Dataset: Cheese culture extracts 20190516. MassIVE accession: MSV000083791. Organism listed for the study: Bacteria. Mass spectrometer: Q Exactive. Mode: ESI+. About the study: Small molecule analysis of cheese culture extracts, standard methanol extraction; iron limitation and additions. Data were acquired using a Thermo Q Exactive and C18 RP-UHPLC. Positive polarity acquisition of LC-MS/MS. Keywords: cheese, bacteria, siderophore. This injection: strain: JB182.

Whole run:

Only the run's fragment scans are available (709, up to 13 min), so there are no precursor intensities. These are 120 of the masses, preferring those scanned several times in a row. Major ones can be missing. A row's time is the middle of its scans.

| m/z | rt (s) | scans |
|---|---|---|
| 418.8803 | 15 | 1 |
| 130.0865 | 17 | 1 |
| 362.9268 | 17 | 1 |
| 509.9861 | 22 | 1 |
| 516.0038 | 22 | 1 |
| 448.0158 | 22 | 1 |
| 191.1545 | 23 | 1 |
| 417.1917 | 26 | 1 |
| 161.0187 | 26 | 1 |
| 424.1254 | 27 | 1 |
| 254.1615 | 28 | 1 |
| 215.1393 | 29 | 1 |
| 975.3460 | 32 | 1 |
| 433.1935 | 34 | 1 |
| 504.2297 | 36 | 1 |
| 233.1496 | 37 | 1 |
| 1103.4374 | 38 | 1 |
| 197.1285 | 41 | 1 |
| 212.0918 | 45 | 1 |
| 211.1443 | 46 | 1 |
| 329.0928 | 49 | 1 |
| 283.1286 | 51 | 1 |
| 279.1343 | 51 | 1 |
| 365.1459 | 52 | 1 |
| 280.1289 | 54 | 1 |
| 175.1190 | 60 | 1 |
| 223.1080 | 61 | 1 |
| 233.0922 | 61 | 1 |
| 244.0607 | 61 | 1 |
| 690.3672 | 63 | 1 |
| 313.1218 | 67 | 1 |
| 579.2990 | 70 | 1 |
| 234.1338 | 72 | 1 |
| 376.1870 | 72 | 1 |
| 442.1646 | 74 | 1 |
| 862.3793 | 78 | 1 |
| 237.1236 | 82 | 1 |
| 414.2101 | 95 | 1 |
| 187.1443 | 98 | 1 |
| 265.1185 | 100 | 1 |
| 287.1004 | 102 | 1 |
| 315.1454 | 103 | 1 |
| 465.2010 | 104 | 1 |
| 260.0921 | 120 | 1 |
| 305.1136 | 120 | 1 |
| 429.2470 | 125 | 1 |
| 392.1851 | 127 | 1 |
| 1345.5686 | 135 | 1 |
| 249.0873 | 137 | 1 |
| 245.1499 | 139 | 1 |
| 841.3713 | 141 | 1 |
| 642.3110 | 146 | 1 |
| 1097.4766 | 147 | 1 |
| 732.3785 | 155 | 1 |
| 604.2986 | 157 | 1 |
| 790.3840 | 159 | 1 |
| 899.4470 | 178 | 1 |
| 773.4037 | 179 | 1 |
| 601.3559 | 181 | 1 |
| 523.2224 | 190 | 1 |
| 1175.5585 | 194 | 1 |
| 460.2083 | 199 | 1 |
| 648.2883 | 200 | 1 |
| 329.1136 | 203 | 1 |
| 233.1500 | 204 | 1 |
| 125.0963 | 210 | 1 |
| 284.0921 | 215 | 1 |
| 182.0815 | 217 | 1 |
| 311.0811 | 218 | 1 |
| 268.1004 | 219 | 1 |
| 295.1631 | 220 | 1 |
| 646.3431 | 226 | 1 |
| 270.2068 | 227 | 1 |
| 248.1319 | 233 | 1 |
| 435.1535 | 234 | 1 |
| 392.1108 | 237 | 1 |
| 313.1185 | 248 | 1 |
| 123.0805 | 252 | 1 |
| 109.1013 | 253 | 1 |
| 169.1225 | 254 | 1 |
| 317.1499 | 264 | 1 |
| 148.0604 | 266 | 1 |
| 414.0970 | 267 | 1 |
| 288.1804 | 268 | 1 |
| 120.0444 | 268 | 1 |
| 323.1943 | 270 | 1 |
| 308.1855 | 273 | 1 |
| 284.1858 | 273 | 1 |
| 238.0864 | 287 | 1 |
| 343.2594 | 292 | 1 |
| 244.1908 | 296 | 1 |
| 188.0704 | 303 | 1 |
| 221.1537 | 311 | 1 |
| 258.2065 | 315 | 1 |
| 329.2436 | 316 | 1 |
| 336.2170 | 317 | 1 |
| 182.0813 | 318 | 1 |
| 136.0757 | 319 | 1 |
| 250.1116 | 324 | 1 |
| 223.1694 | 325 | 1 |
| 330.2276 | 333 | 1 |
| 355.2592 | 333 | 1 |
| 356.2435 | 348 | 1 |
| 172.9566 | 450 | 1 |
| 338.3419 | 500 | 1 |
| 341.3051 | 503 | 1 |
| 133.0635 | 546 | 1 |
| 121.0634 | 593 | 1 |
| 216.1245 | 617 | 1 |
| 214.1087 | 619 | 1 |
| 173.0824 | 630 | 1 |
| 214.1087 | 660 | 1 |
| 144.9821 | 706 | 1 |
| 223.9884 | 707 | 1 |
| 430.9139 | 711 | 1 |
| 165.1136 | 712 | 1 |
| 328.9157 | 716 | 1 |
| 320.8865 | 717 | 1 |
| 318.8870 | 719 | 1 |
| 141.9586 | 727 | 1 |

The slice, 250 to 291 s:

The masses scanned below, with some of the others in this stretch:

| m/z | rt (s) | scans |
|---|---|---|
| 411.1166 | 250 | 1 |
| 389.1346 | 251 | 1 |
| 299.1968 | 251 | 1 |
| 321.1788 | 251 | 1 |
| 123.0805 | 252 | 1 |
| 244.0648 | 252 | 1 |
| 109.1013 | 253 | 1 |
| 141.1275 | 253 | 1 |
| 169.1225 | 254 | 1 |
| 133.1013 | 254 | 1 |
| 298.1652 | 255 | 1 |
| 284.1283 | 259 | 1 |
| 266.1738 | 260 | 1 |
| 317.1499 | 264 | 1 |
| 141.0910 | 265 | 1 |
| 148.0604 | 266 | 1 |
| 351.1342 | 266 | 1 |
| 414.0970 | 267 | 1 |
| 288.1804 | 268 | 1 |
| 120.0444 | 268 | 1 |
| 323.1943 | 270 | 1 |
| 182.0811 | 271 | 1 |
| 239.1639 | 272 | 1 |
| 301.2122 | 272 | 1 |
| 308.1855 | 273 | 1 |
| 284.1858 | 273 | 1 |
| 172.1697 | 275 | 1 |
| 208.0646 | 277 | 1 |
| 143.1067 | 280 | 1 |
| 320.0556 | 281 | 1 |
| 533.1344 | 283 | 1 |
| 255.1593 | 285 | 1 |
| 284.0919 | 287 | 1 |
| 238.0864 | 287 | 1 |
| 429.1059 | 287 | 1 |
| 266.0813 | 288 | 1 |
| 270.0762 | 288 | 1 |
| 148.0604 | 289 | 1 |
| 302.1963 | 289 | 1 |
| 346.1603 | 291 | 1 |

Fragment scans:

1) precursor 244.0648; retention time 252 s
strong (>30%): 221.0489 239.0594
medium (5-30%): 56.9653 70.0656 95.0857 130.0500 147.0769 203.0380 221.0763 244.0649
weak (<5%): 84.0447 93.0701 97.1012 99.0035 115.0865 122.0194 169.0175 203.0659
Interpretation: Small ions: 130.0500 C5H8NO3+, 95.0857 C7H11+, 70.0656 C4H8N+. No confident formula. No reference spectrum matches.

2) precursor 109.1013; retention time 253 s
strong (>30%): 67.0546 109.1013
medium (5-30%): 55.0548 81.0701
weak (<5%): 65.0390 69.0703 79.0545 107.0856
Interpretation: The ion is C8H13+. Possibly formed in the source.
Peaks:
m/z 55.0548 C4H7+
m/z 67.0546 C5H7+
m/z 81.0701 C6H9+
m/z 109.1013 C8H13+ (precursor)

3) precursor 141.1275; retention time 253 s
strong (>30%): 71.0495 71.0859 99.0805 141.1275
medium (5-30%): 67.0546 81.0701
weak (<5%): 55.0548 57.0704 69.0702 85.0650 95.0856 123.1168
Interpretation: The ion is C9H17O+. Possibly formed in the source.
Peaks:
m/z 67.0546 C5H7+
m/z 71.0495 C4H7O+
m/z 71.0859 C5H11+
m/z 81.0701 C6H9+
m/z 95.0856 C7H11+
m/z 99.0805 C6H11O+
m/z 141.1275 C9H17O+ (precursor)

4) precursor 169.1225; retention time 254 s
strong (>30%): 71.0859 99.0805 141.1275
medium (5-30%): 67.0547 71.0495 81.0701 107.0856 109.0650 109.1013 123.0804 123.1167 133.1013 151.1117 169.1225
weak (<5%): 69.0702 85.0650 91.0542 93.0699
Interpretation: The ion is C10H17O2+.
Peaks:
m/z 67.0547 C5H7+
m/z 71.0495 C4H7O+
m/z 71.0859 C5H11+
m/z 81.0701 C6H9+
m/z 85.0650 C5H9O+
m/z 99.0805 C6H11O+
m/z 107.0856 C8H11+
m/z 109.0650 C7H9O+
m/z 109.1013 C8H13+
m/z 123.0804 C8H11O+
m/z 123.1167 C9H15+
m/z 133.1013 C10H13+
m/z 141.1275 C9H17O+
m/z 151.1117 C10H15O+
m/z 169.1225 C10H17O2+ (precursor)

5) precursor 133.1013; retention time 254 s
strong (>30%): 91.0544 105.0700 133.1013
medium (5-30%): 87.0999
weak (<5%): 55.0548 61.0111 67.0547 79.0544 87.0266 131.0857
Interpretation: The ion is C10H13+.
Peaks:
m/z 91.0544 C7H7+
m/z 105.0700 C8H9+
m/z 133.1013 C10H13+ (precursor)

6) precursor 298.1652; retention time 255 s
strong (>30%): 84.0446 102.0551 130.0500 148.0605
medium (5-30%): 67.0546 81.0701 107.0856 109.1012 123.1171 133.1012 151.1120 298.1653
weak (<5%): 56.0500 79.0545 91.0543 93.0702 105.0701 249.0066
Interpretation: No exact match. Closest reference: 3-hydroxylauroyl glutamic acid, CCCCCCCCCC(O)CC(=O)NC(CCC(=O)O)C(=O)O ([M+H-H2O]+ 328.2118), shifted by -30.0470 (-C2H6). Ion formula C15H24NO5+. The formula is firmer than the structure.
Peaks:
m/z 56.0500 C3H6N+
m/z 67.0546 C5H7+
m/z 79.0545 C6H7+
m/z 81.0701 C6H9+
m/z 84.0446 C4H6NO+
m/z 91.0543 C7H7+
m/z 93.0702 C7H9+
m/z 102.0551 C4H8NO2+
m/z 105.0701 C8H9+
m/z 107.0856 C8H11+
m/z 109.1012 C8H13+
m/z 123.1171 C9H15+
m/z 130.0500 C5H8NO3+
m/z 133.1012 C10H13+
m/z 148.0605 C5H10NO4+
m/z 151.1120 C10H15O+
m/z 298.1653 C15H24NO5+ (precursor)

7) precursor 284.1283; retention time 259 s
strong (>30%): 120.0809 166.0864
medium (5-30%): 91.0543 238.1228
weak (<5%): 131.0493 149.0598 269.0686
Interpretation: Level 2: C17H17NO3 | [M+H]+ | c1ccc(CC(NC(=O)Cc2ccccc2)C(=O)O)cc1 No standard was run, so an isomer is possible. Belongs to Organic acids and derivatives > Carboxylic acids and derivatives.
Peaks:
m/z 91.0543 C7H7+ benzyl/tropylium
m/z 120.0809 C8H10N+ phenylalanine immonium
m/z 131.0493 C9H7O+
m/z 149.0598 C9H9O2+ (piece *C(Cc1ccccc1)C(=O)O)
m/z 166.0864 C9H12NO2+ (piece *NC(Cc1ccccc1)C(=O)O)
m/z 238.1228 C16H16NO+

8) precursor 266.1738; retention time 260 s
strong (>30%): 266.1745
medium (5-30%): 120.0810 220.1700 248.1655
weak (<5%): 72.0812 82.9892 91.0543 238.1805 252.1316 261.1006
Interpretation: Small ions: 120.0810 C8H10N+, 91.0543 C7H7+, 72.0812 C4H10N+. No confident formula. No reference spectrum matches.

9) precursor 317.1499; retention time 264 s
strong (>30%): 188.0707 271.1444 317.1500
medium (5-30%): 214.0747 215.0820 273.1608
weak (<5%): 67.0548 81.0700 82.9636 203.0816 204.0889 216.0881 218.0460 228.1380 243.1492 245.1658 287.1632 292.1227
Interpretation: C17H21N2O4+; most likely C17H20N2O4 as [M+H]+. No structure assigned.
Peaks:
m/z 188.0707 C11H10NO2+
m/z 203.0816 C11H11N2O2+
m/z 215.0820 C12H11N2O2+
m/z 218.0460 C11H8NO4+
m/z 245.1658 C15H21N2O+
m/z 271.1444 C16H19N2O2+
m/z 273.1608 C16H21N2O2+
m/z 317.1500 C17H21N2O4+ (precursor)

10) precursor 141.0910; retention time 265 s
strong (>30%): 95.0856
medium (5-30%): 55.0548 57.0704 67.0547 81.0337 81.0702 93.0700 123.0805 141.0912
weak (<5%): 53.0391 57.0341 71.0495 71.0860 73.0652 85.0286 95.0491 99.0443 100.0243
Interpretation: C8H13O2+; most likely C8H12O2 as [M+H]+. No structure assigned.
Peaks:
m/z 55.0548 C4H7+
m/z 57.0704 C4H9+
m/z 67.0547 C5H7+
m/z 81.0337 C5H5O+
m/z 81.0702 C6H9+
m/z 93.0700 C7H9+
m/z 95.0856 C7H11+
m/z 99.0443 C5H7O2+
m/z 123.0805 C8H11O+
m/z 141.0912 C8H13O2+ (precursor)

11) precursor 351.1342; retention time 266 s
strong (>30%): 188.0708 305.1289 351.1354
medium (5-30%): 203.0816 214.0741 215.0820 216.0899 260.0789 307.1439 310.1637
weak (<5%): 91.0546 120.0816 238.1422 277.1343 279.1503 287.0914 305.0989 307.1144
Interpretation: C20H19N2O4+; most likely C20H18N2O4 as [M+H]+. No structure assigned.
Peaks:
m/z 188.0708 C11H10NO2+
m/z 203.0816 C11H11N2O2+
m/z 214.0741 C12H10N2O2+•
m/z 215.0820 C12H11N2O2+
m/z 216.0899 C12H12N2O2+•
m/z 260.0789 C13H12N2O4+•
m/z 277.1343 C18H17N2O+
m/z 279.1503 C18H19N2O+
m/z 305.1289 C19H17N2O2+
m/z 307.1439 C19H19N2O2+
m/z 351.1354 C20H19N2O4+ (precursor)

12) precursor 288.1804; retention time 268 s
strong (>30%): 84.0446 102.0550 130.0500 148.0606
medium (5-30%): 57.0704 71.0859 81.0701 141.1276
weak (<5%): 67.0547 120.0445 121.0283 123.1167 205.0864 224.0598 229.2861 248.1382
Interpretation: C14H26NO5+; most likely C14H25NO5 as [M+H]+. No structure assigned. Class: Carboxylic acids and derivatives.
Peaks:
m/z 57.0704 C4H9+
m/z 71.0859 C5H11+
m/z 81.0701 C6H9+
m/z 84.0446 C4H6NO+
m/z 102.0550 C4H8NO2+
m/z 130.0500 C5H8NO3+
m/z 141.1276 C9H17O+
m/z 148.0606 C5H10NO4+
Ranked candidates for C14H25NO5 [M+H]+:
CC(C)CCCCCC(=O)NC(CCC(=O)O)C(=O)O (in silico): 0.12
Glu-C9:0, CCCCCCCCC(=O)NC(CCC(=O)O)C(=O)O (in silico): 0.03
other: 0.85

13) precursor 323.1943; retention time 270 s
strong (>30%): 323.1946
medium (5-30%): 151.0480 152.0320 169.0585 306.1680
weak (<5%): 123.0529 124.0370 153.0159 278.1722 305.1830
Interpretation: C15H28N2NaO4+; most likely C15H28N2O4 as [M+Na]+. No structure assigned. Class: Carboxylic acids and derivatives.
Peaks:
m/z 123.0529 C4H8N2NaO+
m/z 124.0370 C4H7NNaO2+
m/z 151.0480 C5H8N2NaO2+
m/z 152.0320 C5H7NNaO3+
m/z 169.0585 C5H10N2NaO3+
m/z 278.1722 C14H25NNaO3+
m/z 305.1830 C15H26N2NaO3+
m/z 306.1680 C15H25NNaO4+
m/z 323.1946 C15H28N2NaO4+ (precursor)

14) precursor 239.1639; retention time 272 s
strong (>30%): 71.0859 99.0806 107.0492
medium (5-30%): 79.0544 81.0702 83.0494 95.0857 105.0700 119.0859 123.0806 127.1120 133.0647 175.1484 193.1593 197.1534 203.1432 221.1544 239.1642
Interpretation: The ion is C14H23O3+.
Peaks:
m/z 71.0859 C5H11+
m/z 79.0544 C6H7+
m/z 81.0702 C6H9+
m/z 83.0494 C5H7O+
m/z 95.0857 C7H11+
m/z 99.0806 C6H11O+
m/z 105.0700 C8H9+
m/z 107.0492 C7H7O+
m/z 119.0859 C9H11+
m/z 123.0806 C8H11O+
m/z 127.1120 C8H15O+
m/z 175.1484 C13H19+
m/z 193.1593 C13H21O+
m/z 197.1534 C12H21O2+
m/z 203.1432 C14H19O+
m/z 221.1544 C14H21O2+
m/z 239.1642 C14H23O3+ (precursor)

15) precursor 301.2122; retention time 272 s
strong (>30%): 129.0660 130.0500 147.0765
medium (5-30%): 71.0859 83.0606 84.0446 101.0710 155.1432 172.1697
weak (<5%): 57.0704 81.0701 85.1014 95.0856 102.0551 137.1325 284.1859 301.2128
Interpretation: Comes out with scan 13, and the two masses fit one molecule, C15H28N2O4, as [M+Na]+ there and [M+H]+ here. Neutral formula C15H28N2O4 ([M+H]+); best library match Gln-C10:0, SMILES CCCCCCCCCC(=O)NC(CCC(N)=O)C(=O)O. Isomers are not excluded.
Peaks:
m/z 57.0704 C4H9+ (piece *CCCC)
m/z 71.0859 C5H11+ (piece *CCCCC)
m/z 81.0701 C6H9+
m/z 83.0606 C4H7N2+
m/z 84.0446 C4H6NO+
m/z 85.1014 C6H13+ (piece *CCCCCC)
m/z 95.0856 C7H11+
m/z 101.0710 C4H9N2O+
m/z 102.0551 C4H8NO2+
m/z 129.0660 C5H9N2O2+
m/z 130.0500 C5H8NO3+ (piece *C(CCC(N)=O)C(=O)O)
m/z 137.1325 C10H17+
m/z 147.0765 C5H11N2O3+ (piece *NC(CCC(N)=O)C(=O)O)
m/z 155.1432 C10H19O+ (piece *C(=O)CCCCCCCCC)
m/z 172.1697 C10H22NO+ (piece *NC(=O)CCCCCCCCC)
m/z 284.1859 C15H26NO4+
m/z 301.2128 C15H29N2O4+ (precursor)

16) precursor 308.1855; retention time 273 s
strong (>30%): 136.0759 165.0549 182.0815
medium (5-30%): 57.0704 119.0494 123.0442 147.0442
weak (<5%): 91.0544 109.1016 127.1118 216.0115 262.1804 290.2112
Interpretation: [M+H]+ of Tyr-C8:0 (C17H25NO4); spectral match. CCCCCCCC(=O)NC(Cc1ccc(O)cc1)C(=O)O Regioisomers cannot be ruled out by MS2.
Peaks:
m/z 57.0704 C4H9+ (piece *CCCC)
m/z 91.0544 C7H7+ benzyl/tropylium
m/z 109.1016 C8H13+
m/z 119.0494 C8H7O+
m/z 123.0442 C7H7O2+
m/z 127.1118 C8H15O+ (piece *C(=O)CCCCCCC)
m/z 136.0759 C8H10NO+ tyrosine immonium
m/z 147.0442 C9H7O2+
m/z 165.0549 C9H9O3+ (piece *C(Cc1ccc(O)cc1)C(=O)O)
m/z 182.0815 C9H12NO3+ (piece *NC(Cc1ccc(O)cc1)C(=O)O)
m/z 262.1804 C16H24NO2+

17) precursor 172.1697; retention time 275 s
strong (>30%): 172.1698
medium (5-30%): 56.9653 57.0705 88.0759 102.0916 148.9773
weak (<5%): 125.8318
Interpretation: C10H22NO+; most likely C10H21NO as [M+H]+. No structure assigned.
Peaks:
m/z 57.0705 C4H9+
m/z 88.0759 C4H10NO+
m/z 102.0916 C5H12NO+
m/z 172.1698 C10H22NO+ (precursor)
Ranked candidates for C10H21NO [M+H]+:
Decanamide, CCCCCCCCCC(N)=O: 0.10
other: 0.90

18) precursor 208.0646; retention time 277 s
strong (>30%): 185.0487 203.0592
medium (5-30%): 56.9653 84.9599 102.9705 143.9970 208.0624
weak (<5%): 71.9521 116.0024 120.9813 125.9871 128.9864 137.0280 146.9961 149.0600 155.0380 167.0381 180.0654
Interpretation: Likely calcium adduct ion: CaC9H14NO2+.

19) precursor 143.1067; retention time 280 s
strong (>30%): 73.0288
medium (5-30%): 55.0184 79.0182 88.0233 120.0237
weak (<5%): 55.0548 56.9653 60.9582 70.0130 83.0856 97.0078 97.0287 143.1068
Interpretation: C8H15O2+; most likely C8H14O2 as [M+H]+. No structure assigned.
Peaks:
m/z 55.0184 C3H3O+
m/z 73.0288 C3H5O2+
m/z 143.1068 C8H15O2+ (precursor)

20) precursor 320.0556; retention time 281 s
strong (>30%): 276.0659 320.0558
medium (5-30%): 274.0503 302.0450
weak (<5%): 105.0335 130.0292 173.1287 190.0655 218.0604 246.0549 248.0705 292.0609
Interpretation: C18H10NO5+; most likely C18H9NO5 as [M+H]+. No structure assigned.
Peaks:
m/z 276.0659 C17H10NO3+
m/z 292.0609 C17H10NO4+
m/z 320.0558 C18H10NO5+ (precursor)

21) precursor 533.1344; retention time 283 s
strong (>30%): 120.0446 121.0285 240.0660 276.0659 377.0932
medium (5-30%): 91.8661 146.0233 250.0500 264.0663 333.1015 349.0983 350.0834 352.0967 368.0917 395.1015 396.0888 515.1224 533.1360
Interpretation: Candidate ion formulas, none certain: C31H21N2O7+, score 0.27; C23H25N4O9S+, score 0.14. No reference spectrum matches.

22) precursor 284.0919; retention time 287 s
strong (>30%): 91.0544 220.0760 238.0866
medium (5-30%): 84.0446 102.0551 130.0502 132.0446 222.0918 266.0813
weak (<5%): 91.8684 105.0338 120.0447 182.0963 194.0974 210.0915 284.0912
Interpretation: C16H14NO4+; most likely C16H13NO4 as [M+H]+. No structure assigned.
Peaks:
m/z 84.0446 C4H6NO+
m/z 91.0544 C7H7+
m/z 102.0551 C4H8NO2+
m/z 130.0502 C5H8NO3+
m/z 132.0446 C8H6NO+
m/z 210.0915 C14H12NO+
m/z 220.0760 C15H10NO+
m/z 222.0918 C15H12NO+
m/z 238.0866 C15H12NO2+
m/z 266.0813 C16H12NO3+
m/z 284.0912 C16H14NO4+ (precursor)

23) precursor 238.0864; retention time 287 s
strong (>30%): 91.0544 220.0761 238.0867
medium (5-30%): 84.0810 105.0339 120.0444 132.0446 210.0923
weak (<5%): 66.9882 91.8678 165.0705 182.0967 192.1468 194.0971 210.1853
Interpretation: The ion is C15H12NO2+.
Peaks:
m/z 91.0544 C7H7+
m/z 105.0339 C7H5O+
m/z 120.0444 C7H6NO+
m/z 132.0446 C8H6NO+
m/z 210.0923 C14H12NO+
m/z 220.0761 C15H10NO+
m/z 238.0867 C15H12NO2+ (precursor)

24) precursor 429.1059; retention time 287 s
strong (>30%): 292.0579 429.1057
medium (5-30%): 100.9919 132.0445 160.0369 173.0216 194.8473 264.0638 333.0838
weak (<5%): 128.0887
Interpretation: Candidate ion formulas, none certain: C22H18N2NaO6+, score 0.32; C18H22ClN2O8+, score 0.10. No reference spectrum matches.

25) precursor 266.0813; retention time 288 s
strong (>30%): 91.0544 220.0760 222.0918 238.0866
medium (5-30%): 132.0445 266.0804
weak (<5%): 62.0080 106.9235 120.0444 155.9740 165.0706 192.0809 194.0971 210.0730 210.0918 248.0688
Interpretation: Comes out with scan 22, and together they fit one molecule, C16H13NO4, as [M+H]+ there and [M+H-H2O]+ here. The ion is then C16H12NO3+.
Peaks:
m/z 91.0544 C7H7+
m/z 120.0444 C7H6NO+
m/z 132.0445 C8H6NO+
m/z 194.0971 C14H12N+
m/z 220.0760 C15H10NO+
m/z 222.0918 C15H12NO+
m/z 238.0866 C15H12NO2+
m/z 266.0804 C16H12NO3+ (precursor)

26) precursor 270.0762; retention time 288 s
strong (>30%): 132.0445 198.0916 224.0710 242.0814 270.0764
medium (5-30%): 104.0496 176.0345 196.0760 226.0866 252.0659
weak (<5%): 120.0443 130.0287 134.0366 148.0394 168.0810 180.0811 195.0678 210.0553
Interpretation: The ion is C15H12NO4+.
Peaks:
m/z 104.0496 C7H6N+
m/z 132.0445 C8H6NO+
m/z 176.0345 C9H6NO3+
m/z 196.0760 C13H10NO+
m/z 198.0916 C13H12NO+
m/z 210.0553 C13H8NO2+
m/z 224.0710 C14H10NO2+
m/z 226.0866 C14H12NO2+
m/z 242.0814 C14H12NO3+
m/z 252.0659 C15H10NO3+
m/z 270.0764 C15H12NO4+ (precursor)

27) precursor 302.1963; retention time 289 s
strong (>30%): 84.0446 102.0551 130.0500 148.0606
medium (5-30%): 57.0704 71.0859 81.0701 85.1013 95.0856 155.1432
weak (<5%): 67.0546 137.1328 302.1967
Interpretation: Level 2: Glu-C10:0 | C15H27NO5 | [M+H]+ | CCCCCCCCCC(=O)NC(CCC(=O)O)C(=O)O.
Peaks:
m/z 57.0704 C4H9+ (piece *CCCC)
m/z 67.0546 C5H7+
m/z 71.0859 C5H11+ (piece *CCCCC)
m/z 81.0701 C6H9+
m/z 84.0446 C4H6NO+
m/z 85.1013 C6H13+ (piece *CCCCCC)
m/z 95.0856 C7H11+
m/z 102.0551 C4H8NO2+
m/z 130.0500 C5H8NO3+
m/z 137.1328 C10H17+
m/z 148.0606 C5H10NO4+ (piece *NC(CCC(=O)O)C(=O)O)
m/z 155.1432 C10H19O+ (piece *C(=O)CCCCCCCCC)
m/z 302.1967 C15H28NO5+ (precursor)

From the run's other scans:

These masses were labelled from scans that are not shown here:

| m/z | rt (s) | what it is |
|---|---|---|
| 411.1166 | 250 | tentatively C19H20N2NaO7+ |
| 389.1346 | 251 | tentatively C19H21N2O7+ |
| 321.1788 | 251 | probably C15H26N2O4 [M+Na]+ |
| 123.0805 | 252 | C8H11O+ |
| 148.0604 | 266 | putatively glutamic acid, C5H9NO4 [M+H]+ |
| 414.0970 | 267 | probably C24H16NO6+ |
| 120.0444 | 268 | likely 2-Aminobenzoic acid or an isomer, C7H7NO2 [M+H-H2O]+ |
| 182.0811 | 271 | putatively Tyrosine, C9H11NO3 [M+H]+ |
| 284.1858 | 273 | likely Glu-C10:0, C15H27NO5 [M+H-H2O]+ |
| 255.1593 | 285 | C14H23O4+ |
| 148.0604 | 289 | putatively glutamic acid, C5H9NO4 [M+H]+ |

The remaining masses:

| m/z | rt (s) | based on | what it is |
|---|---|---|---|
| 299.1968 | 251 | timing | probably [M+H]+ of the molecule that gives 321.1788 (C15H26N2O4) |
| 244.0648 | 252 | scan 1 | no label |
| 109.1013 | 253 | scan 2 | C8H13+ |
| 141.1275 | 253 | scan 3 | C9H17O+ |
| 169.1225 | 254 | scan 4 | C10H17O2+ |
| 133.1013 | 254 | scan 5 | C10H13+ |
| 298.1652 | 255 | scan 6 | C15H24NO5+ |
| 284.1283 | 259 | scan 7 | putatively O=C(Cc1ccccc1)NC(Cc1ccccc1)C(=O)O, C17H17NO3 [M+H]+ |
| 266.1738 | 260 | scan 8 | no label |
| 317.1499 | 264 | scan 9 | probably C17H20N2O4 [M+H]+ |
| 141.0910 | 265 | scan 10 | probably C8H12O2 [M+H]+ |
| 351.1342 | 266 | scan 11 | probably C20H18N2O4 [M+H]+ |
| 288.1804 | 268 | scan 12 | probably C14H25NO5 [M+H]+ |
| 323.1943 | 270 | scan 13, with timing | probably [M+Na]+ of the molecule that gives 301.2122 (putatively Gln-C10:0) |
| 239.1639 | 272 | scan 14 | C14H23O3+ |
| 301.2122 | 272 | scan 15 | putatively Gln-C10:0, C15H28N2O4 [M+H]+ |
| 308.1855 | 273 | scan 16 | putatively Tyr-C8:0, C17H25NO4 [M+H]+ |
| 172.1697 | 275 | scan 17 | probably C10H21NO [M+H]+ |
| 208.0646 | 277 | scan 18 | probably a calcium adduct ion |
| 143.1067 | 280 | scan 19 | probably C8H14O2 [M+H]+ |
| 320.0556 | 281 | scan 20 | probably C18H9NO5 [M+H]+ |
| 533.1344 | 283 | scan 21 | no label |
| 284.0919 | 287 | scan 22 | probably C16H13NO4 [M+H]+ |
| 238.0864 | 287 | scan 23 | C15H12NO2+ |
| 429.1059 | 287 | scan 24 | no label |
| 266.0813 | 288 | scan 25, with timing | probably [M+H-H2O]+ of the molecule that gives 284.0919 (C16H13NO4) |
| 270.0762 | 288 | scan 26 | C15H12NO4+ |
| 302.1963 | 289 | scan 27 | putatively Glu-C10:0, C15H27NO5 [M+H]+ |
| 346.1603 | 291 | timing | probably [M+2Na-H]+ of the molecule that gives 302.1963 (putatively Glu-C10:0) |

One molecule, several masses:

- At 251 s, 2 masses probably come from one molecule, C15H26N2O4: 321.1788 [M+Na]+ and 299.1968 [M+H]+.
- At 272 s, 2 masses probably come from one molecule, putatively Gln-C10:0 (C15H28N2O4): 301.2122 [M+H]+ and 323.1943 [M+Na]+.
- At 287 s, 2 masses probably come from one molecule, C16H13NO4: 284.0919 [M+H]+ and 266.0813 [M+H-H2O]+.
- At 289 s, 2 masses probably come from one molecule, putatively Glu-C10:0 (C15H27NO5): 302.1963 [M+H]+ and 346.1603 [M+2Na-H]+.